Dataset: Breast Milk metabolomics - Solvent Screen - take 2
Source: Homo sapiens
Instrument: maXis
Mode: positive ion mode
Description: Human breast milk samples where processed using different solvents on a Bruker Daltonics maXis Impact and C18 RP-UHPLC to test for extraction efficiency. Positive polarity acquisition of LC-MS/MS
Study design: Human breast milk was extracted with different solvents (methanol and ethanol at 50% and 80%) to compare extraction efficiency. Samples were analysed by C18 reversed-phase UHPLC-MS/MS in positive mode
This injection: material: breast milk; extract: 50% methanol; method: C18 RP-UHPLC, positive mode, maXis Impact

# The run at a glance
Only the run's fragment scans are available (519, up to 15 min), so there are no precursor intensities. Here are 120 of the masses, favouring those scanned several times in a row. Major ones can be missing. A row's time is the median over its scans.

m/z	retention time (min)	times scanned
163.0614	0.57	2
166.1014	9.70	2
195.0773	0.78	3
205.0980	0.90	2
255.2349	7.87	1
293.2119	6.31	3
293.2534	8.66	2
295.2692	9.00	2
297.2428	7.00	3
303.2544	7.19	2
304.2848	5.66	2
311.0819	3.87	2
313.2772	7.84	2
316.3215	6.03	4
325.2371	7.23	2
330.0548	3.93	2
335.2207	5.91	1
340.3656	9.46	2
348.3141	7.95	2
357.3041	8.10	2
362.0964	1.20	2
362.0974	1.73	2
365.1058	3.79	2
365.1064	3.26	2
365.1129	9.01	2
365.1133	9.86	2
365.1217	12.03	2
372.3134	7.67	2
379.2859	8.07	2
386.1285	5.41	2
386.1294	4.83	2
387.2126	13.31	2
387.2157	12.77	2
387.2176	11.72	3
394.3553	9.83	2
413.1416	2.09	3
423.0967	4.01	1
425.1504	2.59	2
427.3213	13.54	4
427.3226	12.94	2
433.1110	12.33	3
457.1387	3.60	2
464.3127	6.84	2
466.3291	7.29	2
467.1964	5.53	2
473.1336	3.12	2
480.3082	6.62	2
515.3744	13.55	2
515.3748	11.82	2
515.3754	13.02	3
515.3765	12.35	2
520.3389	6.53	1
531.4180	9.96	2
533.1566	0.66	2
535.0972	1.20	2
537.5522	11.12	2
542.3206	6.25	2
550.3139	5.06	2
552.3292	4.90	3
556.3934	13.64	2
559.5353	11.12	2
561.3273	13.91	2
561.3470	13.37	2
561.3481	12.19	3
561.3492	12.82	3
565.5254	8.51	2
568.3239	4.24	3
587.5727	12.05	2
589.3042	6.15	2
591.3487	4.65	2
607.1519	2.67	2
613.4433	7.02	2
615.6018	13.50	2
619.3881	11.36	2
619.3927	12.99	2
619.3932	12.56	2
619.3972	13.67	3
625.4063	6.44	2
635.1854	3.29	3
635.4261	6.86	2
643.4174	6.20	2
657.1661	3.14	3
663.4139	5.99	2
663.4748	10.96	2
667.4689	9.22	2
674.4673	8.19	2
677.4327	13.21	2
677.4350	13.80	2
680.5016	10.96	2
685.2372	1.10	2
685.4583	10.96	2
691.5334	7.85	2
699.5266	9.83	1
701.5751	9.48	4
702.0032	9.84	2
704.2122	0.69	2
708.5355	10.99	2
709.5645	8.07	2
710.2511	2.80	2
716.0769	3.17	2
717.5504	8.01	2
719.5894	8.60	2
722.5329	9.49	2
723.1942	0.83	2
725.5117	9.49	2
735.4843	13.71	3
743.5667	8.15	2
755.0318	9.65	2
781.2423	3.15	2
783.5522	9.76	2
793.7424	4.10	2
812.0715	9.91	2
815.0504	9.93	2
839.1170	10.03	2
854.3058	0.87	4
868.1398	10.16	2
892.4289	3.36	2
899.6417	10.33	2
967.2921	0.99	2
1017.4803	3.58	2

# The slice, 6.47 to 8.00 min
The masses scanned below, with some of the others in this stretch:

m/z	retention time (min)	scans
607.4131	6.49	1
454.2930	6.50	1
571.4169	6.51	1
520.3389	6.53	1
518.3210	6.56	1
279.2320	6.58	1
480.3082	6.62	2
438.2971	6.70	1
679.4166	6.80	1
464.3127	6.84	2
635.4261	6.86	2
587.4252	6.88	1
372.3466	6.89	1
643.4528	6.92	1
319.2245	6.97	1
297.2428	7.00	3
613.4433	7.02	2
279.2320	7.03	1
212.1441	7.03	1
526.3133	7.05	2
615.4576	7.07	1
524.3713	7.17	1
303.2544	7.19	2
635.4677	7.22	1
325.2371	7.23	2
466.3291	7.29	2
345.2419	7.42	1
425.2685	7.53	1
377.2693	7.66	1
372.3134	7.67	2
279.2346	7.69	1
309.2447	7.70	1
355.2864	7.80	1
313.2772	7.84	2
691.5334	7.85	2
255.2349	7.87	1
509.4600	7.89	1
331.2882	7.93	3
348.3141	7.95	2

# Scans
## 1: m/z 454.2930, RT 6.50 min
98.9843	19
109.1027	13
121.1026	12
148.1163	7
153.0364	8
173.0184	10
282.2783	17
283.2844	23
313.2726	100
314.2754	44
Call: lysophosphatidylethanolamine; LPE 16:0; C21H44NO7P; [M+H]+.
Annotated peaks: 98.9843: H4O4P+ | 109.1027: C8H13+ | 121.1026: C9H13+ | 282.2783: C18H36NO+ loss of C3H9O6P | 313.2726: C19H37O3+ loss of C2H8NO4P

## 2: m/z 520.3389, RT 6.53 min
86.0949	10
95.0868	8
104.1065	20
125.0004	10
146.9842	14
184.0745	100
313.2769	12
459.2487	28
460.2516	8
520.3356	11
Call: A weak lead: LPC 18:2, C26H50NO7P, [M+H]+. Estimated probability 0.51.
Annotated peaks: 86.0949: C5H12N+ | 95.0868: C7H11+ | 104.1065: C5H14NO+ | 125.0004: C2H6O4P+ | 146.9842: C4H4O4P+ | 313.2769: C19H37O3+ | 520.3356: C26H51NO7P+ (precursor)

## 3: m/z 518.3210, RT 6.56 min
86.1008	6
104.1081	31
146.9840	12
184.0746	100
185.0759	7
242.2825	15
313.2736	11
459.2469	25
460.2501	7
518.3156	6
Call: A weak lead: LPC 18:3, C26H48NO7P, [M+H]+. Estimated probability 0.57.
Annotated peaks: 104.1081: C5H14NO+ | 146.9840: C4H4O4P+ | 242.2825: C16H36N+ | 313.2736: C19H37O3+ | 459.2469: C23H40O7P+ loss of C3H9N

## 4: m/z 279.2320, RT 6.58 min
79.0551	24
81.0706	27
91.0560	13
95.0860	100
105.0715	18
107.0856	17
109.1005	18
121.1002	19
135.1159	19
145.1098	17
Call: Ion formula C18H31O2+; adduct and structure open. Estimated probability 1.00.
Annotated peaks: 79.0551: C6H7+ | 81.0706: C6H9+ loss of C12H22O2 | 91.0560: C7H7+ loss of C11H24O2 | 95.0860: C7H11+ loss of C11H20O2 | 105.0715: C8H9+ loss of C10H22O2 | 107.0856: C8H11+ loss of C10H20O2 | 109.1005: C8H13+ loss of C10H18O2 | 121.1002: C9H13+ loss of C9H18O2 | 135.1159: C10H15+ loss of C8H16O2

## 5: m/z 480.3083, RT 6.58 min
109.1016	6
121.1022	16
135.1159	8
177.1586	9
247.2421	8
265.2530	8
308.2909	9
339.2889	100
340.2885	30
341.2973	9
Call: Lipid: LPE 18:1 (C23H46NO7P, [M+H]+).
Annotated peaks: 109.1016: C8H13+ | 121.1022: C9H13+ | 135.1159: C10H15+ | 247.2421: C18H31+ | 265.2530: C18H33O+ | 339.2889: C21H39O3+ loss of C2H8NO4P

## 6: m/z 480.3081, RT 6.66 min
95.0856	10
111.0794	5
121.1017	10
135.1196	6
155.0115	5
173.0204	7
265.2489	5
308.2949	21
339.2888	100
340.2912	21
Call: LPE 18:1, C23H46NO7P, [M+H]+; lysophosphatidylethanolamine by its class-specific fragments. Double-bond position and branching are not determined.
Annotated peaks: 95.0856: C7H11+ | 111.0794: C7H11O+ | 121.1017: C9H13+ | 173.0204: C3H10O6P+ | 308.2949: C20H38NO+ loss of C3H9O6P | 339.2888: C21H39O3+ loss of C2H8NO4P

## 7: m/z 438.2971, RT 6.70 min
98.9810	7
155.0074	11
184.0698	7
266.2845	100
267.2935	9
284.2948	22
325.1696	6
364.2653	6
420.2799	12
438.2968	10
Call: Best ion formula, uncertain: C21H45NO6P+. Estimated probability 0.84.
Annotated peaks: 266.2845: C18H36N+ loss of C3H9O6P | 284.2948: C18H38NO+ loss of C3H7O5P | 438.2968: C21H45NO6P+ (precursor)

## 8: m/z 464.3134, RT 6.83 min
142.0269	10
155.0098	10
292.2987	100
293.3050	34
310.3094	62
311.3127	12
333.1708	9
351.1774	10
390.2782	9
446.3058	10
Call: Likely formula C23H46NO6P ([M+H]+, ion C23H47NO6P+). Estimated probability 0.91. Likely class: Glycerophospholipids.
Chance of each structure for C23H46NO6P [M+H]+: 0.14 CCCCCC=CCC=CCCCCCCCCNCCOP(=O)(O)OCC(O)CO (in silico) | 0.86 something else
Annotated peaks: 155.0098: C3H8O5P+ | 292.2987: C20H38N+ loss of C3H9O6P | 310.3094: C20H40NO+ loss of C3H7O5P | 390.2782: C20H41NO4P+ loss of C3H6O2 | 446.3058: C23H45NO5P+ loss of H2O

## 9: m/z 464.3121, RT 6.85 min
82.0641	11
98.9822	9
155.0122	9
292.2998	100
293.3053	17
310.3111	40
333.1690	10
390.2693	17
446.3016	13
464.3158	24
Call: A weak lead: LPE O-18:2, C23H46NO6P, [M+H]+. Estimated probability 0.58.
Annotated peaks: 82.0641: C5H8N+ | 98.9822: H4O4P+ | 292.2998: C20H38N+ loss of C3H9O6P | 310.3111: C20H40NO+ loss of C3H7O5P | 446.3016: C23H45NO5P+ loss of H2O | 464.3158: C23H47NO6P+ (precursor)

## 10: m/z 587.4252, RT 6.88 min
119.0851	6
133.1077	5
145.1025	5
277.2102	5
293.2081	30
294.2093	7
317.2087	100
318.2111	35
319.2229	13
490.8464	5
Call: Best ion formula, uncertain: C34H60NaO6+.
Annotated peaks: 119.0851: C9H11+ | 145.1025: C11H13+

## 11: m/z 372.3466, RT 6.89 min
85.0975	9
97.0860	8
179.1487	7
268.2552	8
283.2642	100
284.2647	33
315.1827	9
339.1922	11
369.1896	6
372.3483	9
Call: Best ion formula, uncertain: C22H46NO3+. A better scan would help confirm this. Estimated probability 0.78.
Annotated peaks: 283.2642: C18H35O2+ loss of C4H11NO | 372.3483: C22H46NO3+ (precursor)

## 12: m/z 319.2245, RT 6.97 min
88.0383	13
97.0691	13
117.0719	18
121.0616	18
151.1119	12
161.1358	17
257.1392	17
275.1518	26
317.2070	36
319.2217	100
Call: Ion formula C18H32NaO3+; adduct and structure open. This ion alone may not settle the call.

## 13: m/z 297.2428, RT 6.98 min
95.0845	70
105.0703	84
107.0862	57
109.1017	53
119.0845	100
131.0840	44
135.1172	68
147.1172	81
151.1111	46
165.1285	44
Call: Likely formula C18H32O3 ([M+H]+, ion C18H33O3+). Estimated probability 0.75.
Annotated peaks: 95.0845: C7H11+ | 105.0703: C8H9+ | 107.0862: C8H11+ loss of C10H22O3 | 109.1017: C8H13+ loss of C10H20O3 | 119.0845: C9H11+ | 131.0840: C10H11+ | 135.1172: C10H15+ loss of C8H18O3 | 147.1172: C11H15+ | 151.1111: C10H15O+ loss of C8H18O2 | 165.1285: C11H17O+ loss of C7H16O2

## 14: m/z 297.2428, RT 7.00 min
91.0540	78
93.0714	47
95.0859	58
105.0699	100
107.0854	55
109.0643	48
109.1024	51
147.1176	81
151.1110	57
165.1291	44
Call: Ion formula C18H33O3+; adduct and structure open. Estimated probability 1.00.
Annotated peaks: 91.0540: C7H7+ | 93.0714: C7H9+ | 95.0859: C7H11+ | 105.0699: C8H9+ | 107.0854: C8H11+ loss of C10H22O3 | 109.0643: C7H9O+ loss of C11H24O2 | 109.1024: C8H13+ loss of C10H20O3 | 147.1176: C11H15+ | 151.1110: C10H15O+ loss of C8H18O2 | 165.1291: C11H17O+ loss of C7H16O2

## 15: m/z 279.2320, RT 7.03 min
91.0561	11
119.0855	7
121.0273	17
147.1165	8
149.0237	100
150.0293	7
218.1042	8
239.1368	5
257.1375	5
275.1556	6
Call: Best ion formula, uncertain: C18H31O2+. A better scan would help confirm this. Much of the strong signal is not assigned to this ion.

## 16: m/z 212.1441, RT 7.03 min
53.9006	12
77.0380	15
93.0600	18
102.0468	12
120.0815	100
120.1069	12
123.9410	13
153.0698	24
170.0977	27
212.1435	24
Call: Likely formula C15H17N ([M+H]+, ion C15H18N+). Estimated probability 0.91.
Annotated peaks: 77.0380: C6H5+ loss of C9H13N | 120.0815: C8H10N+ loss of C7H8 | 153.0698: C12H9+ loss of C3H9N | 170.0977: C12H12N+ loss of C3H6 | 212.1435: C15H18N+ (precursor)

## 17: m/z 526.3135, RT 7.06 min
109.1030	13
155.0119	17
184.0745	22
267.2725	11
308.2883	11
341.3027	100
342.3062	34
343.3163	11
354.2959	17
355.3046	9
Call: Probably LPS 18:0, C24H48NO9P, as [M+H]+. Estimated probability 0.74.
Annotated peaks: 341.3027: C21H41O3+ loss of C3H8NO6P | 354.2959: C21H40NO3+ loss of C3H9O6P

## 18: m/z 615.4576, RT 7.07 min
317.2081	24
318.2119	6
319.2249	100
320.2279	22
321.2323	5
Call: Appears at about the same time as scan 13, and the two masses fit one molecule, C18H32O3, as [M+H]+ there and [2M+Na]+ here. So this ion is probably C36H64NaO6+.

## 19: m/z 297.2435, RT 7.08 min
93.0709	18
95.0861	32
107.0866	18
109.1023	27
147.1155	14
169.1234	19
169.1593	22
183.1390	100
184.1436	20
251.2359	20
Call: Ion formula C18H33O3+; adduct and structure open. Estimated probability 1.00.
Annotated peaks: 93.0709: C7H9+ | 95.0861: C7H11+ | 107.0866: C8H11+ loss of C10H22O3 | 109.1023: C8H13+ loss of C10H20O3 | 147.1155: C11H15+ | 169.1234: C10H17O2+ loss of C8H16O | 169.1593: C11H21O+ loss of C7H12O2 | 183.1390: C11H19O2+ loss of C7H14O | 251.2359: C17H31O+ loss of CH2O2

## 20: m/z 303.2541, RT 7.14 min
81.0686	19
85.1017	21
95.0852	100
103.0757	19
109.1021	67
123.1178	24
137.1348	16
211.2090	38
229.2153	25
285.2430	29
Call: Ion formula C17H35O4+; adduct and structure open. Estimated probability 0.98.
Annotated peaks: 81.0686: C6H9+ | 85.1017: C6H13+ | 95.0852: C7H11+ | 103.0757: C5H11O2+ | 109.1021: C8H13+ | 123.1178: C9H15+ | 229.2153: C14H29O2+ loss of C3H6O2 | 285.2430: C17H33O3+ loss of H2O

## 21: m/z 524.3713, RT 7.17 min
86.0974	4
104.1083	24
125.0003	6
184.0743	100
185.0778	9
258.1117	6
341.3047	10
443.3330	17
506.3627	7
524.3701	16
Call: [M+H]+ of LPC 18:0, C26H54NO7P (rule-based lipid annotation).
Annotated peaks: 86.0974: C5H12N+ | 104.1083: C5H14NO+ | 125.0003: C2H6O4P+ | 341.3047: C21H41O3+ loss of C5H14NO4P | 506.3627: C26H53NO6P+ loss of H2O | 524.3701: C26H55NO7P+ (precursor)

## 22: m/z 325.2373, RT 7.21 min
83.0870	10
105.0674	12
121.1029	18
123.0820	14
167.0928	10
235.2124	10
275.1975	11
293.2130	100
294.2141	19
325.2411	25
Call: Best ion formula, uncertain: C17H34NaO4+. This ion alone may not settle the call. Much of the strong signal is not assigned to this ion.

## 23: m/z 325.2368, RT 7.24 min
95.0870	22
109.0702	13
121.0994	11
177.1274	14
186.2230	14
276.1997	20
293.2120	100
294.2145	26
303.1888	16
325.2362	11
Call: Best ion formula, uncertain: C17H34NaO4+. This ion alone may not settle the call. Much of the strong signal is not assigned to this ion.

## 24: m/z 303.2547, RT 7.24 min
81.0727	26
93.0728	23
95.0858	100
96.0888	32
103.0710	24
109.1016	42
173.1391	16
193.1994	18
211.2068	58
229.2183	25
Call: Best ion formula, uncertain: C17H35O4+. Estimated probability 0.87.
Annotated peaks: 95.0858: C7H11+ | 109.1016: C8H13+ | 211.2068: C14H27O+ loss of C3H8O3 | 229.2183: C14H29O2+ loss of C3H6O2

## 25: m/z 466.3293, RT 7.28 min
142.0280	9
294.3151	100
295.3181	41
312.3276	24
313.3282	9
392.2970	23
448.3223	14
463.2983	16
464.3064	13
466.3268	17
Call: Probably LPE O-18:1, C23H48NO6P, as [M+H]+. Estimated probability 0.74.
Annotated peaks: 294.3151: C20H40N+ loss of C3H9O6P | 312.3276: C20H42NO+ loss of C3H7O5P | 448.3223: C23H47NO5P+ loss of H2O | 466.3268: C23H49NO6P+ (precursor)

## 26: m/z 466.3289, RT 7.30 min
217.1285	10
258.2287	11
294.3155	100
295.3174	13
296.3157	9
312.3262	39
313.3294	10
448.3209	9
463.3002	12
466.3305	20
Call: A weak lead: LPE O-18:1, C23H48NO6P, [M+H]+. Estimated probability 0.64.
Annotated peaks: 294.3155: C20H40N+ loss of C3H9O6P | 312.3262: C20H42NO+ loss of C3H7O5P | 448.3209: C23H47NO5P+ loss of H2O | 466.3305: C23H49NO6P+ (precursor)

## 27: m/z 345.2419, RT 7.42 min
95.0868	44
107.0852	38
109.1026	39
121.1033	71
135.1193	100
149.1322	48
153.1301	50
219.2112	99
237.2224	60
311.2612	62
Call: Small ions: 109.1026 C8H13+, 95.0868 C7H11+.

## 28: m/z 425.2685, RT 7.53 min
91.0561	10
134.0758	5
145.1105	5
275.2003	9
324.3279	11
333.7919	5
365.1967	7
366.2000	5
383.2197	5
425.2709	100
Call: Best ion formula, uncertain: C25H38NaO4+. This ion alone may not settle the call.

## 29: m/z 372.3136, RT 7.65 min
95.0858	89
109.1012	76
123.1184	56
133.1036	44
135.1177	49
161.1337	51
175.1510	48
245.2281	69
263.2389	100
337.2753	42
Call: Tentative: MG 18:2 (C21H38O4, [M+NH4]+). (monoacylglycerol).
Annotated peaks: 95.0858: C7H11+ | 109.1012: C8H13+ | 123.1184: C9H15+ | 135.1177: C10H15+ | 161.1337: C12H17+ | 245.2281: C18H29+ | 263.2389: C18H31O+ | 337.2753: C21H37O3+ loss of H2O + NH3

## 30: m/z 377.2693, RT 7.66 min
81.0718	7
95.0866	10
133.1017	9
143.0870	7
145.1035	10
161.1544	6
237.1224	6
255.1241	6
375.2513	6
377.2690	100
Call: Comes out with scan 29, and together they fit one molecule, C21H38O4, as [M+NH4]+ there and [M+Na]+ here. The ion is then C21H38NaO4+.

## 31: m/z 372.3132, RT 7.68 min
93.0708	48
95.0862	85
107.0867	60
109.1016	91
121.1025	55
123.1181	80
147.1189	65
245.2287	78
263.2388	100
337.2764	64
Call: [M+NH4]+ of C21H38O4. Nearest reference: MG 18:2; the fit is partial. Class: monoacylglycerol.
Annotated peaks: 93.0708: C7H9+ | 95.0862: C7H11+ | 107.0867: C8H11+ | 109.1016: C8H13+ | 121.1025: C9H13+ | 123.1181: C9H15+ | 245.2287: C18H29+ | 263.2388: C18H31O+ | 337.2764: C21H37O3+ loss of H2O + NH3

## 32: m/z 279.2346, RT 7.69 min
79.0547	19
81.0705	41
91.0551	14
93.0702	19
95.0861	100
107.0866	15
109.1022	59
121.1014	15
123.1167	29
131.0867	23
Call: C18H30O2, [M+H]+: FA 18:3 or an isomer (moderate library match). (fatty acid).
Annotated peaks: 79.0547: C6H7+ | 81.0705: C6H9+ loss of C12H22O2 | 91.0551: C7H7+ loss of C11H24O2 | 93.0702: C7H9+ loss of C11H22O2 | 95.0861: C7H11+ loss of C11H20O2 | 107.0866: C8H11+ loss of C10H20O2 | 109.1022: C8H13+ loss of C10H18O2 | 121.1014: C9H13+ loss of C9H18O2 | 123.1167: C9H15+ loss of C9H16O2 | 131.0867: C10H11+

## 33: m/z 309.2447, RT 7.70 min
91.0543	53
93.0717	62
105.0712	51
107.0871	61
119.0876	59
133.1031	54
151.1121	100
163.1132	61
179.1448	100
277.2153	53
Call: Small ions: 107.0871 C8H11+.

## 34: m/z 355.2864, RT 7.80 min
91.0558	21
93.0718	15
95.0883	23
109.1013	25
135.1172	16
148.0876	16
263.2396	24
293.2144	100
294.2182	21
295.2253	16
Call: Best ion formula, uncertain: C21H39O4+. Much of the strong signal is not assigned to this ion.

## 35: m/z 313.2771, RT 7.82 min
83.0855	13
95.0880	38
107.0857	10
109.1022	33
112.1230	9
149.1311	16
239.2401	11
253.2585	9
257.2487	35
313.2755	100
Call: Best ion formula, uncertain: C19H37O3+. A better scan would help confirm this.

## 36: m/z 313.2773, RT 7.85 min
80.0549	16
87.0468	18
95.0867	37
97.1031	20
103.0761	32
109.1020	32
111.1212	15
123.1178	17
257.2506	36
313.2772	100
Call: Best ion formula, uncertain: C19H37O3+. A better scan would help confirm this.

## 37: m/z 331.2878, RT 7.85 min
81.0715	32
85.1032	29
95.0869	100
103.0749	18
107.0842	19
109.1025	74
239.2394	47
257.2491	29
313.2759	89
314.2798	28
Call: Best ion formula, uncertain: C19H39O4+. Estimated probability 0.90.
Annotated peaks: 81.0715: C6H9+ | 95.0869: C7H11+ | 103.0749: C5H11O2+ | 107.0842: C8H11+ | 109.1025: C8H13+ | 239.2394: C16H31O+ loss of C3H8O3 | 257.2491: C16H33O2+ loss of C3H6O2 | 313.2759: C19H37O3+ loss of H2O

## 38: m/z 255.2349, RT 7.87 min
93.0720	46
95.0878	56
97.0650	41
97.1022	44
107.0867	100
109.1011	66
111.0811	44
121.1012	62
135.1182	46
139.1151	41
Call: Ion formula C16H31O2+; adduct and structure open. Estimated probability 1.00.
Annotated peaks: 97.0650: C6H9O+ loss of C10H22O | 97.1022: C7H13+ loss of C9H18O2 | 107.0867: C8H11+ | 109.1011: C8H13+ loss of C8H18O2 | 111.0811: C7H11O+ loss of C9H20O | 121.1012: C9H13+ | 135.1182: C10H15+

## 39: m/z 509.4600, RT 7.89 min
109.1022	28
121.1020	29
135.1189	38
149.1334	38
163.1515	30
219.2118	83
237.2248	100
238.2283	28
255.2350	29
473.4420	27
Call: Ion formula C32H61O4+; adduct and structure open. Estimated probability 1.00. Likely class: Fatty Acyls.
Annotated peaks: 109.1022: C8H13+ | 121.1020: C9H13+ | 149.1334: C11H17+ | 219.2118: C16H27+

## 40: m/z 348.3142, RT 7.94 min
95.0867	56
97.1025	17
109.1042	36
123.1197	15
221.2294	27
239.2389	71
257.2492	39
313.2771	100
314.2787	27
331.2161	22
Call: Likely formula C19H38O4 ([M+NH4]+, ion C19H42NO4+). Estimated probability 0.92.
Annotated peaks: 95.0867: C7H11+ | 97.1025: C7H13+ | 239.2389: C16H31O+ | 257.2492: C16H33O2+ loss of C3H9NO2 | 313.2771: C19H37O3+ loss of H2O + NH3

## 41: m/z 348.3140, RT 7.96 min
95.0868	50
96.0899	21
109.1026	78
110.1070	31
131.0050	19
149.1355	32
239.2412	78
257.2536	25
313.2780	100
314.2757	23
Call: Ion formula C19H42NO4+; adduct and structure open. A better scan would help confirm this. Much of the strong signal is not assigned to this ion.

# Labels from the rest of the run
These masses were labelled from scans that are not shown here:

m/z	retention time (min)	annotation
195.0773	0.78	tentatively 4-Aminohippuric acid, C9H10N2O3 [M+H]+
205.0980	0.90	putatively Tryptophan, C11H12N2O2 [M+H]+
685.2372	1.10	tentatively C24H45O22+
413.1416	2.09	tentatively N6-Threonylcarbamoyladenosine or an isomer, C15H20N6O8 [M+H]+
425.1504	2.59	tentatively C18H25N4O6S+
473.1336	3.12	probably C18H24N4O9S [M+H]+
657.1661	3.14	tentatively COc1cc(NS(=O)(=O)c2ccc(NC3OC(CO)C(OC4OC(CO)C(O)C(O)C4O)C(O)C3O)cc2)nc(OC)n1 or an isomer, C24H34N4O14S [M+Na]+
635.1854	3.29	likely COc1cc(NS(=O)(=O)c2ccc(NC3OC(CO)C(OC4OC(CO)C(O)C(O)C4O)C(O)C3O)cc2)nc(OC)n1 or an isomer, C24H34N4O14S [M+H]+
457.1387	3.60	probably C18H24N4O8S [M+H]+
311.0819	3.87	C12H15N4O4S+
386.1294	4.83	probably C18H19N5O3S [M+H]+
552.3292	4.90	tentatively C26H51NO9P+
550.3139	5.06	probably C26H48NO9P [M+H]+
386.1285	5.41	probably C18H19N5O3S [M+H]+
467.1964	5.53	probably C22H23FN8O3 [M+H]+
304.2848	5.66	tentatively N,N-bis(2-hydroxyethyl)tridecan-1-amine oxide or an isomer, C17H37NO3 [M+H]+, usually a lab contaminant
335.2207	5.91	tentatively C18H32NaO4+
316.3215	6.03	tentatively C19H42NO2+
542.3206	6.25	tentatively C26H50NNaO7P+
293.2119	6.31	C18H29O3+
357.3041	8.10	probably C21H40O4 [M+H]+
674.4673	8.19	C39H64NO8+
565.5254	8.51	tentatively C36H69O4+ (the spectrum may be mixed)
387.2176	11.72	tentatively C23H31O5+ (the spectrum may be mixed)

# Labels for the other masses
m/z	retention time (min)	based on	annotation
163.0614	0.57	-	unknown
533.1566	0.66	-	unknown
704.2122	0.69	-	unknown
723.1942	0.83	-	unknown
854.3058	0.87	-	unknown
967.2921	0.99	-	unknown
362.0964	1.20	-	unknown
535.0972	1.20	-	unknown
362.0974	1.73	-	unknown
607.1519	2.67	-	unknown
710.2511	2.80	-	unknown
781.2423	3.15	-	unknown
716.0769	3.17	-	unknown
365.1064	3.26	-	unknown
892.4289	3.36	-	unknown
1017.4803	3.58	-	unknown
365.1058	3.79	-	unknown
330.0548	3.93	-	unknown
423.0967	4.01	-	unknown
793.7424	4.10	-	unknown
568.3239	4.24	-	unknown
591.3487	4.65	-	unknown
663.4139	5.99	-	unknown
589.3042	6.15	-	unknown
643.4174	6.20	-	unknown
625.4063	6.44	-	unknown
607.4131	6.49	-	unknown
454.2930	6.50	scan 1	LPE 16:0, C21H44NO7P [M+H]+
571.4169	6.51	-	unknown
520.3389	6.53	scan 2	tentatively LPC 18:2, C26H50NO7P [M+H]+
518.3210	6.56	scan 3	tentatively LPC 18:3, C26H48NO7P [M+H]+
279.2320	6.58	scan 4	C18H31O2+
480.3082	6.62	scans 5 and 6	LPE 18:1, C23H46NO7P [M+H]+
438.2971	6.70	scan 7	tentatively C21H45NO6P+
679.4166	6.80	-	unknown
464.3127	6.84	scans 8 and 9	tentatively LPE O-18:2, C23H46NO6P [M+H]+
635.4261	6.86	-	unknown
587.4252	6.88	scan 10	tentatively C34H60NaO6+
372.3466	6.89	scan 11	tentatively C22H46NO3+
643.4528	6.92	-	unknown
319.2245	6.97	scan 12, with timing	probably [M+Na]+ of the molecule that gives 297.2428 (C18H32O3)
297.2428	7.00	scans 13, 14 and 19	probably C18H32O3 [M+H]+
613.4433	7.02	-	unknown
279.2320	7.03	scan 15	tentatively C18H31O2+ (the spectrum may be mixed)
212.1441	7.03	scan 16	probably C15H17N [M+H]+
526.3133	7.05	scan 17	likely LPS 18:0, C24H48NO9P [M+H]+
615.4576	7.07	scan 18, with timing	probably [2M+Na]+ of the molecule that gives 297.2428 (C18H32O3)
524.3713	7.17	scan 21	LPC 18:0, C26H54NO7P [M+H]+
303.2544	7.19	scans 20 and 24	C17H35O4+
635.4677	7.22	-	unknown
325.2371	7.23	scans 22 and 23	tentatively C17H34NaO4+ (the spectrum may be mixed)
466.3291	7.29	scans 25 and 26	likely LPE O-18:1, C23H48NO6P [M+H]+
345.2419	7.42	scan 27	unknown
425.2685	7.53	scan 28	tentatively C25H38NaO4+
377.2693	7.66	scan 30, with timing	probably [M+Na]+ of the molecule that gives 372.3134 (tentatively MG 18:2 or an isomer)
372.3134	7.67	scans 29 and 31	tentatively MG 18:2 or an isomer, C21H38O4 [M+NH4]+
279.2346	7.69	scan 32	tentatively FA 18:3 or an isomer, C18H30O2 [M+H]+
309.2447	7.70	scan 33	unknown
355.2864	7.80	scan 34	tentatively C21H39O4+ (the spectrum may be mixed)
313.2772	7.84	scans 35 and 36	tentatively C19H37O3+
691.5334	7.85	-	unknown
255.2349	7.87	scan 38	C16H31O2+
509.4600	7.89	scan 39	C32H61O4+
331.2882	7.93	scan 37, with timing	probably [M+H]+ of the molecule that gives 348.3141 (C19H38O4)
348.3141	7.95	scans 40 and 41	probably C19H38O4 [M+NH4]+
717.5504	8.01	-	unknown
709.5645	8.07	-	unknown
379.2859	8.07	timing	probably [M+Na]+ of the molecule that gives 357.3041 (C21H40O4)
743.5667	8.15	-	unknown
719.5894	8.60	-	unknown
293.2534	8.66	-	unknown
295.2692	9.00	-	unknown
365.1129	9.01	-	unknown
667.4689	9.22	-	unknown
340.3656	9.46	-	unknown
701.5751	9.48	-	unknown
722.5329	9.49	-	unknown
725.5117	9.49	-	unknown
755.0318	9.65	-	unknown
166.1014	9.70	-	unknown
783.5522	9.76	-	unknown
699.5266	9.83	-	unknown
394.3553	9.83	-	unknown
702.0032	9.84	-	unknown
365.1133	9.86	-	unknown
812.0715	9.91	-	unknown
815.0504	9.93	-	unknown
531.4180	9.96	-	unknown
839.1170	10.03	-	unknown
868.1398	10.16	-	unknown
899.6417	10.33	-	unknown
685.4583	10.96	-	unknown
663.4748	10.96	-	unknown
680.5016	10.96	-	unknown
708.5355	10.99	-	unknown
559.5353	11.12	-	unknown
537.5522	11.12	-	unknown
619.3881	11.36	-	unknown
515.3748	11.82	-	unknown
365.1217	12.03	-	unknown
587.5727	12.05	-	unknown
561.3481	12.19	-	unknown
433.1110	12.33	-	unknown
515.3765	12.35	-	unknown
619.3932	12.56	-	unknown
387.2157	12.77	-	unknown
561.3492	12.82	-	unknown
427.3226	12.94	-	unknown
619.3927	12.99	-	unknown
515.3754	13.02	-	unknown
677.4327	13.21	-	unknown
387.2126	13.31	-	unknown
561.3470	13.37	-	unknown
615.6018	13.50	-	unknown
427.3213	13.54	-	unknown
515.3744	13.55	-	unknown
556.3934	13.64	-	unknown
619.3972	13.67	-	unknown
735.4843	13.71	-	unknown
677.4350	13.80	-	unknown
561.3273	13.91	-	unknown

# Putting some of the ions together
- At 7.00 min, 3 masses probably come from one molecule, C18H32O3: 297.2428 [M+H]+, 319.2245 [M+Na]+ and 615.4576 [2M+Na]+.
- At 7.67 min, 2 masses probably come from one molecule, tentatively MG 18:2 or an isomer (C21H38O4): 372.3134 [M+NH4]+ and 377.2693 [M+Na]+.
- At 7.95 min, 2 masses probably come from one molecule, C19H38O4: 348.3141 [M+NH4]+ and 331.2882 [M+H]+.
- At 8.10 min, 2 masses probably come from one molecule, C21H40O4: 357.3041 [M+H]+ and 379.2859 [M+Na]+.